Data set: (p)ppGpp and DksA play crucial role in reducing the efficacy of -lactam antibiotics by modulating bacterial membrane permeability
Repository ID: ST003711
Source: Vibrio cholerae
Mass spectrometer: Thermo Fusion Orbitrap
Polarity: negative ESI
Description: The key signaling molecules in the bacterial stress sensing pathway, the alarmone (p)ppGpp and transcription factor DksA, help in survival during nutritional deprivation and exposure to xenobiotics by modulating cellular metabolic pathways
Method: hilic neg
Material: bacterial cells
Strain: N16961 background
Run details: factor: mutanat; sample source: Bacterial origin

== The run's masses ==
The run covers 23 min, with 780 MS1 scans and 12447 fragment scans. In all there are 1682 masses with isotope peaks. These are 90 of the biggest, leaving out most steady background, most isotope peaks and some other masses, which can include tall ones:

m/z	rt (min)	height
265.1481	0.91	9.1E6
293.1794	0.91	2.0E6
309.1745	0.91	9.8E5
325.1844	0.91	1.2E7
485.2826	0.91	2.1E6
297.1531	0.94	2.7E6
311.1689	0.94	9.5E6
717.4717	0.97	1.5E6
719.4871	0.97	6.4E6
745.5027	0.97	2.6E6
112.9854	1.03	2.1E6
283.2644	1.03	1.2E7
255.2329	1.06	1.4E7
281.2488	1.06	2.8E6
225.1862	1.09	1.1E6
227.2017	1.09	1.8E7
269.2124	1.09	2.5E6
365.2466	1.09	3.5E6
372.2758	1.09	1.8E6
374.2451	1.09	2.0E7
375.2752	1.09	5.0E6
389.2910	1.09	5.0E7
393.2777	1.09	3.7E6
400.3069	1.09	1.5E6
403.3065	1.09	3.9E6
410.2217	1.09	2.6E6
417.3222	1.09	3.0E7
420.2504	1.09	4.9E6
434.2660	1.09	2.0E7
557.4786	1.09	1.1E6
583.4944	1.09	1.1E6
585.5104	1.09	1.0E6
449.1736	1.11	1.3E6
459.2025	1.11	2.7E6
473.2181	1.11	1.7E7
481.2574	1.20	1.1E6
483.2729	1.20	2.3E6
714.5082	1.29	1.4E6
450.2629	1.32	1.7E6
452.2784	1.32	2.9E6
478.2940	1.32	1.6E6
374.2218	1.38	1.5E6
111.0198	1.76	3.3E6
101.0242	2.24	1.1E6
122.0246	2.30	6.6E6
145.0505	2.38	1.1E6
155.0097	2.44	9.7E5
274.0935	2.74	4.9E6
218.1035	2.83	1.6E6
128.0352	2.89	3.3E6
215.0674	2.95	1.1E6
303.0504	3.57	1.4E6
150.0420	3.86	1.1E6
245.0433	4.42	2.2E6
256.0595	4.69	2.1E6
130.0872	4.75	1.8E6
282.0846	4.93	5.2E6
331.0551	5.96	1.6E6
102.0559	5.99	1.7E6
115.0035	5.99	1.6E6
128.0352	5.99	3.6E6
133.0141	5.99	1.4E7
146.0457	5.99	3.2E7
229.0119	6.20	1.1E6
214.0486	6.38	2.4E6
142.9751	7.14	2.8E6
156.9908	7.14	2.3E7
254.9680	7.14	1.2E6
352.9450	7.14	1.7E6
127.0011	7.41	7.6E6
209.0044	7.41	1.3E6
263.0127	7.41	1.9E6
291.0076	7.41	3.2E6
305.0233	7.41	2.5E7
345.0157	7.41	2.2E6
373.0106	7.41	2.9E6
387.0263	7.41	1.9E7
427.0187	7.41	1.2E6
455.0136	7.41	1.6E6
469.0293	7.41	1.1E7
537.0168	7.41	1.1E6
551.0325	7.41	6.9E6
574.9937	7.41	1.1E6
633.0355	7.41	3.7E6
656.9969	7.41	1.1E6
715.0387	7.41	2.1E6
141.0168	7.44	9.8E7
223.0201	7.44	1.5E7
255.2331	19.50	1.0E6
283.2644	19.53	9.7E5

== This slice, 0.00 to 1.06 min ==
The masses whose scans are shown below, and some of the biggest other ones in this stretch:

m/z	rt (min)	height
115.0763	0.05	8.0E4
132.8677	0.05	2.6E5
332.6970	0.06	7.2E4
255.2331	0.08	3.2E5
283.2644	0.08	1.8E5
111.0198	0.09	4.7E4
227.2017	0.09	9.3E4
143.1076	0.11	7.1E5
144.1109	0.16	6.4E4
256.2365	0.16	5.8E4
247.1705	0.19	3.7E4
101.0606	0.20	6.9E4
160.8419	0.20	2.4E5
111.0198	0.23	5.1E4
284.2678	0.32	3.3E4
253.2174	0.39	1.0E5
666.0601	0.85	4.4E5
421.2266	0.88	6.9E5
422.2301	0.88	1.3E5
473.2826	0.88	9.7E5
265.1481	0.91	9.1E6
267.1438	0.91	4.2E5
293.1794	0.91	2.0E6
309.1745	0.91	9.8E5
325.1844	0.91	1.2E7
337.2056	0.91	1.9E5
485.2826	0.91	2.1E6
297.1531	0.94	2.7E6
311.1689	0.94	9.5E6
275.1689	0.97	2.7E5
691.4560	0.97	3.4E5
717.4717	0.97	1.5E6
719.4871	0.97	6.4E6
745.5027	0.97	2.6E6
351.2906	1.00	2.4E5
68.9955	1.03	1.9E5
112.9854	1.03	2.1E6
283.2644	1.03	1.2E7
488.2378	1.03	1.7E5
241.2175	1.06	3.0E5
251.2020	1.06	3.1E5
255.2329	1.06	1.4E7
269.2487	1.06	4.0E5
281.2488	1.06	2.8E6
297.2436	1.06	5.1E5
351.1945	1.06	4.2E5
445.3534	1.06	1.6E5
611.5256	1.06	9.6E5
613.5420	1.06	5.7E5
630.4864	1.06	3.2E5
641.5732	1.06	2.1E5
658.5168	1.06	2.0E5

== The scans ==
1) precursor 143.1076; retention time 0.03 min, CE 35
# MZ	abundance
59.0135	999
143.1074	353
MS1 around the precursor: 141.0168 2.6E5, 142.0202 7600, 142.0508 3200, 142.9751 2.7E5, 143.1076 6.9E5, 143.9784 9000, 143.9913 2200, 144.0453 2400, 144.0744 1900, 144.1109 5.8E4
C8H15O2-; most likely C8H16O2 as [M-H]-. No structure assigned.
Chance of each structure for C8H16O2 [M-H]-:
Hexyl acetate, CCCCCCOC(C)=O: 0.25
something else: 0.75
Assigned peaks:
143.1074: C8H15O2- (precursor)
59.0135: C2H3O2- (C6H12 lost)

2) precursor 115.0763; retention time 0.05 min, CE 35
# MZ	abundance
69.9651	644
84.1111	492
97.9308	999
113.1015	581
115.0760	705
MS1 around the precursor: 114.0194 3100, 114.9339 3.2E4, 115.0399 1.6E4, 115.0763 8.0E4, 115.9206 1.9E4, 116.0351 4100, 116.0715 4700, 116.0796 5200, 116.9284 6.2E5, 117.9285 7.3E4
Ion formula C6H11O2-; adduct and structure open. This scan alone may not settle the call. Some main peaks are unassigned, so the spectrum may be mixed.

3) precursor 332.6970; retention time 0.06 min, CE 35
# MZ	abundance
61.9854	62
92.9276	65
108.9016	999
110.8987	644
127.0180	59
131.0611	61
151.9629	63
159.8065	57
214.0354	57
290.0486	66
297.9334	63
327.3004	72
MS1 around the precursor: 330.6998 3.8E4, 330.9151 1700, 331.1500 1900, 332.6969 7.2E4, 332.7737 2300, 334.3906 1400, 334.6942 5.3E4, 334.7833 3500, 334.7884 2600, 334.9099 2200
Reads as inorganic or metal-containing ion. This scan alone may not settle the call.

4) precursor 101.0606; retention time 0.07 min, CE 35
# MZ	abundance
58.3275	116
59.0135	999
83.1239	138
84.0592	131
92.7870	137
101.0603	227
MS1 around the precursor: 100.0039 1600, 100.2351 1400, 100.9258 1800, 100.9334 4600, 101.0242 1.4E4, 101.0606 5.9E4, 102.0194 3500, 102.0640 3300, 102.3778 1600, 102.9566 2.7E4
C5H9O2-; most likely C5H10O2 as [M-H]-. No structure assigned. This scan alone may not settle the call.
Assigned peaks:
101.0603: C5H9O2- (precursor)
59.0135: C2H3O2- (C3H6 lost)

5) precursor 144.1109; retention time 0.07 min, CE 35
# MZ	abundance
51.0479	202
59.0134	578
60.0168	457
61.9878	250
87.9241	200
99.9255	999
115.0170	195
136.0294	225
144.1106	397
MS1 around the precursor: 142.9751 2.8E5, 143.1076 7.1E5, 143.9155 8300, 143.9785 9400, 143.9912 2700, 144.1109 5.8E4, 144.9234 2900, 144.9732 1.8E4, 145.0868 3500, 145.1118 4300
Tentative composition C8H15O2-. What was isolated is the M+1 isotope of that ion.

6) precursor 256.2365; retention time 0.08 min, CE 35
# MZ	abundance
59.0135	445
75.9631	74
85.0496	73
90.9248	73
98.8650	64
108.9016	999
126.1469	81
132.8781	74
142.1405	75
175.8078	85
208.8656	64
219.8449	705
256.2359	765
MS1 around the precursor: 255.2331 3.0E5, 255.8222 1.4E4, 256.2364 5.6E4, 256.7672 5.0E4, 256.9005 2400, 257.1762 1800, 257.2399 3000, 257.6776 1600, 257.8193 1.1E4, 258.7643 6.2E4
Ion formula C16H31O2-; adduct and structure open. What was isolated is the M+1 isotope of that ion. The spectrum may be mixed.

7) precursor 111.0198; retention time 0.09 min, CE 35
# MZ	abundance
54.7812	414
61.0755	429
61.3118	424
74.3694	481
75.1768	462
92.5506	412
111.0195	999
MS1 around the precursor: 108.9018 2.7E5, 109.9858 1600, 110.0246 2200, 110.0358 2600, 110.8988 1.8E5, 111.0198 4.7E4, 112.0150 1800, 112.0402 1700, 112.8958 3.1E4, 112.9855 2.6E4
Tentative composition C4H3N2O2-. This scan alone may not settle the call. Some main peaks are unassigned, so the spectrum may be mixed. The spectrum may be mixed.

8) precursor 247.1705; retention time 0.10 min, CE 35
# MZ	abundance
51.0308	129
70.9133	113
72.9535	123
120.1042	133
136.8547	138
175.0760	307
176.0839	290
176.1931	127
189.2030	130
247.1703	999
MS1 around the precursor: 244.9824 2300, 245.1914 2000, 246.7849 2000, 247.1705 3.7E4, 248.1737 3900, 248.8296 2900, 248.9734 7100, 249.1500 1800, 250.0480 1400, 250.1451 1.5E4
Ion formula C16H23O2-; adduct and structure open. This scan alone may not settle the call.

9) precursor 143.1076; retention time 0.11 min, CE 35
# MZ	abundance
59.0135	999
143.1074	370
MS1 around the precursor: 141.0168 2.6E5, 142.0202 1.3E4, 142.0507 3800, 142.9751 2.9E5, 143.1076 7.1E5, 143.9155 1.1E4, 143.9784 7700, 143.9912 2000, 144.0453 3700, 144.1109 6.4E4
C8H15O2-; most likely C8H16O2 as [M-H]-. No structure assigned. This scan alone may not settle the call.
Chance of each structure for C8H16O2 [M-H]-:
Hexyl acetate, CCCCCCOC(C)=O: 0.22
something else: 0.78
Assigned peaks:
143.1074: C8H15O2- (precursor)
59.0135: C2H3O2- (C6H12 lost)

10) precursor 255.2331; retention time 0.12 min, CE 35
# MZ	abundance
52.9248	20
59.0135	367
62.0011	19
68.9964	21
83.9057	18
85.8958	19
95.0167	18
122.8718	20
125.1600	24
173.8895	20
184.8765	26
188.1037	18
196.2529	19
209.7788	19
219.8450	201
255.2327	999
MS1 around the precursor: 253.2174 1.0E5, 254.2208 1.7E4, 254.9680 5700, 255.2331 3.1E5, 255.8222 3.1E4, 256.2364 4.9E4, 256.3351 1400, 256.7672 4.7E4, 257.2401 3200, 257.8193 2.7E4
C16H31O2-; most likely C16H32O2 as [M-H]-. No structure assigned.
Chance of each structure for C16H32O2 [M-H]-:
Palmitic acid, CCCCCCCCCCCCCCCC(=O)O: 0.09
3,7,11-trimethyltridecanoic acid, CCC(C)CCCC(C)CCCC(C)CC(=O)O: 0.05
Tetradecyl acetate, CCCCCCCCCCCCCCOC(C)=O: 0.03
something else: 0.83
Assigned peaks:
255.2327: C16H31O2- (precursor)
59.0135: C2H3O2-

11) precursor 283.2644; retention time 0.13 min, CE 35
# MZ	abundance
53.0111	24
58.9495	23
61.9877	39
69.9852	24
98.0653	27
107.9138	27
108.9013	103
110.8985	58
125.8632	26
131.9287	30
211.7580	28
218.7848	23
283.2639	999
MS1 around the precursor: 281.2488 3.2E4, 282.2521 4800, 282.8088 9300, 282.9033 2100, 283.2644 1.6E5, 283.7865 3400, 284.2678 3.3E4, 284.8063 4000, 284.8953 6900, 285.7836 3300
Tentative composition C18H35O2-.

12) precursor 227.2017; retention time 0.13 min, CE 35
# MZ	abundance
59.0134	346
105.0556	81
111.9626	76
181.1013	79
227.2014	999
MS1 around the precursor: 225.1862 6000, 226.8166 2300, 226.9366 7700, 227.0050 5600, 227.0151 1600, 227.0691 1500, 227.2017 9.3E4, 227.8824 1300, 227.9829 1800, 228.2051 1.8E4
C14H27O2-; most likely C14H28O2 as [M-H]-. No structure assigned.
Chance of each structure for C14H28O2 [M-H]-:
Dodecyl acetate, CCCCCCCCCCCCOC(C)=O: 0.25
something else: 0.75
Assigned peaks:
227.2014: C14H27O2- (precursor)
59.0134: C2H3O2-

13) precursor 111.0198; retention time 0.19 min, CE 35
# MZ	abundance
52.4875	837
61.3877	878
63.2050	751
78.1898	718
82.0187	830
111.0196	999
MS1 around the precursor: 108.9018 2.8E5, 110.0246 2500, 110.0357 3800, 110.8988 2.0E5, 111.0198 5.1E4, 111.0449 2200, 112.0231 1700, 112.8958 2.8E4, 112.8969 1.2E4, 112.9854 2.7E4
Tentative composition C4H3N2O2-. This scan alone may not settle the call. Some main peaks are unassigned, so the spectrum may be mixed. The spectrum may be mixed.

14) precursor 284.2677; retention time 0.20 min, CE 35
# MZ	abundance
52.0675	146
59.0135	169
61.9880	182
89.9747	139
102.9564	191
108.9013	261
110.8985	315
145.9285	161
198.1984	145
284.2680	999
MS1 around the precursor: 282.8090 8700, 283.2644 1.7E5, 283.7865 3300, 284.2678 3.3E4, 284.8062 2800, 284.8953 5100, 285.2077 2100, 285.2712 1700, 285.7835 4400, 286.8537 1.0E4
Tentative composition C18H35O2-. What was isolated is the M+1 isotope of that ion.

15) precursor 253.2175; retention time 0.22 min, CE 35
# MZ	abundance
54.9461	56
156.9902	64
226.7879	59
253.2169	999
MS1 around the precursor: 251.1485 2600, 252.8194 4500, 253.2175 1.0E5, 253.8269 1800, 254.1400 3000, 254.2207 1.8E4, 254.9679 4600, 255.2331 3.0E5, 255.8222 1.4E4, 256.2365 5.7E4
Tentative composition C16H29O2-.

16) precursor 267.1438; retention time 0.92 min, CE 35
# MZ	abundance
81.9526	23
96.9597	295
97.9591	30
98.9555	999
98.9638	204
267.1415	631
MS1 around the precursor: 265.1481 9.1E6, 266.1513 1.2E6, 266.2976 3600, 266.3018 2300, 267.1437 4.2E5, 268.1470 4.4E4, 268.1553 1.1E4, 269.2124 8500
Reads as inorganic or metal-containing ion.

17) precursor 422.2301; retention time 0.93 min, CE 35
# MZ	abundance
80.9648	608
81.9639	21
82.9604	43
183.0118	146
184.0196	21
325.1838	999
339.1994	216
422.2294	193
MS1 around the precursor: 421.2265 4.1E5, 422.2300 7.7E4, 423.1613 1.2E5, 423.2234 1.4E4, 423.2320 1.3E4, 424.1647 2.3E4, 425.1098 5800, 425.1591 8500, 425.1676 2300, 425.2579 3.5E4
C20H37O7S-; most likely C20H38O7S as [M-H]-. No structure assigned. Likely class: Fatty Acyls. What was isolated is the M+1 isotope of that ion.

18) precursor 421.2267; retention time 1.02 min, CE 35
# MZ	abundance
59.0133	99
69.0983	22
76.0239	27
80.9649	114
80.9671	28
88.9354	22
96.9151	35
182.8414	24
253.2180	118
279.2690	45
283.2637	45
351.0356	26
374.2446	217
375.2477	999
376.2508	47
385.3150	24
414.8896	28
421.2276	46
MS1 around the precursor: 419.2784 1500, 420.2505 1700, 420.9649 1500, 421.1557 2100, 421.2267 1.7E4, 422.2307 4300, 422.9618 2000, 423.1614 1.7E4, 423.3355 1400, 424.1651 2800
Ion formula C20H37O7S-; adduct and structure open. This scan alone may not settle the call. Some main peaks are unassigned, so the spectrum may be mixed.

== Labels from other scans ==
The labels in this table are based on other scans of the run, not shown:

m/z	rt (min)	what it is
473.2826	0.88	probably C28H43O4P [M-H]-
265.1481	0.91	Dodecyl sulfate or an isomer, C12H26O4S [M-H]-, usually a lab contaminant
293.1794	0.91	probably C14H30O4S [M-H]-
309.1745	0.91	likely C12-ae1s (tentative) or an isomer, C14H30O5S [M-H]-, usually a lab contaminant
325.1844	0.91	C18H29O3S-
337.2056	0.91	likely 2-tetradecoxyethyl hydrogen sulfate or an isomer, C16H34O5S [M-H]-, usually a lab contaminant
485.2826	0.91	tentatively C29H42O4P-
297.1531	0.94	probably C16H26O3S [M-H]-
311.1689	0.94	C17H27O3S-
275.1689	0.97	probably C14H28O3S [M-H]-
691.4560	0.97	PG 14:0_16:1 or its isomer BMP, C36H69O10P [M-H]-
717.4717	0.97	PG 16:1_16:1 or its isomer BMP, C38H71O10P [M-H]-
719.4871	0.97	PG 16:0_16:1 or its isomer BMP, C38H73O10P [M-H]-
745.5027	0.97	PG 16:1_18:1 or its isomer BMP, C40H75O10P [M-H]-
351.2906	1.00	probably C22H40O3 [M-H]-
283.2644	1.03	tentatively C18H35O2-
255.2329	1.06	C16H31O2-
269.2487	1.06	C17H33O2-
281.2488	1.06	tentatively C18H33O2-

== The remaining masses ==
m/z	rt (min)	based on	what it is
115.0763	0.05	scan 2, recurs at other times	probably C6H11O2- (the spectrum may be mixed) (perhaps background, or a peak's tail)
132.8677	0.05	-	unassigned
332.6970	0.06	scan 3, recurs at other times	probably an inorganic or metal-containing ion (perhaps background, or a peak's tail)
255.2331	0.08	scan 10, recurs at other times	probably C16H32O2 [M-H]- (perhaps background, or a peak's tail)
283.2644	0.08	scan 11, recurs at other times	tentatively C18H35O2- (perhaps background, or a peak's tail)
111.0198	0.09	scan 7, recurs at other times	tentatively C4H3N2O2- (the spectrum may be mixed) (perhaps background, or a peak's tail)
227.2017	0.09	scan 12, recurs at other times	probably C14H28O2 [M-H]- (perhaps background, or a peak's tail)
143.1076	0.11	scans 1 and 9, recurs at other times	probably C8H16O2 [M-H]- (perhaps background, or a peak's tail)
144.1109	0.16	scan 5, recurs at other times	perhaps an isotope peak of C8H15O2- (perhaps background, or a peak's tail)
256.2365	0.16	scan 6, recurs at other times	perhaps an isotope peak of C16H31O2- (perhaps background, or a peak's tail)
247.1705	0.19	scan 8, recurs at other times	probably C16H23O2- (perhaps background, or a peak's tail)
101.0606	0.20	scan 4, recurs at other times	probably C5H10O2 [M-H]- (perhaps background, or a peak's tail)
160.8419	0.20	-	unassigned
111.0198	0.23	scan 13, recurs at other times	tentatively C4H3N2O2- (the spectrum may be mixed) (perhaps background, or a peak's tail)
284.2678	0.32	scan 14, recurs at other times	perhaps an isotope peak of C18H35O2- (perhaps background, or a peak's tail)
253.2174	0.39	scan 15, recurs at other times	tentatively C16H29O2- (perhaps background, or a peak's tail)
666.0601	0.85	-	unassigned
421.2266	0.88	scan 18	probably C20H37O7S- (the spectrum may be mixed)
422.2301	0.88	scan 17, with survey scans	probably an isotope peak of 421.2266
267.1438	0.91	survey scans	probably an isotope peak of 265.1481
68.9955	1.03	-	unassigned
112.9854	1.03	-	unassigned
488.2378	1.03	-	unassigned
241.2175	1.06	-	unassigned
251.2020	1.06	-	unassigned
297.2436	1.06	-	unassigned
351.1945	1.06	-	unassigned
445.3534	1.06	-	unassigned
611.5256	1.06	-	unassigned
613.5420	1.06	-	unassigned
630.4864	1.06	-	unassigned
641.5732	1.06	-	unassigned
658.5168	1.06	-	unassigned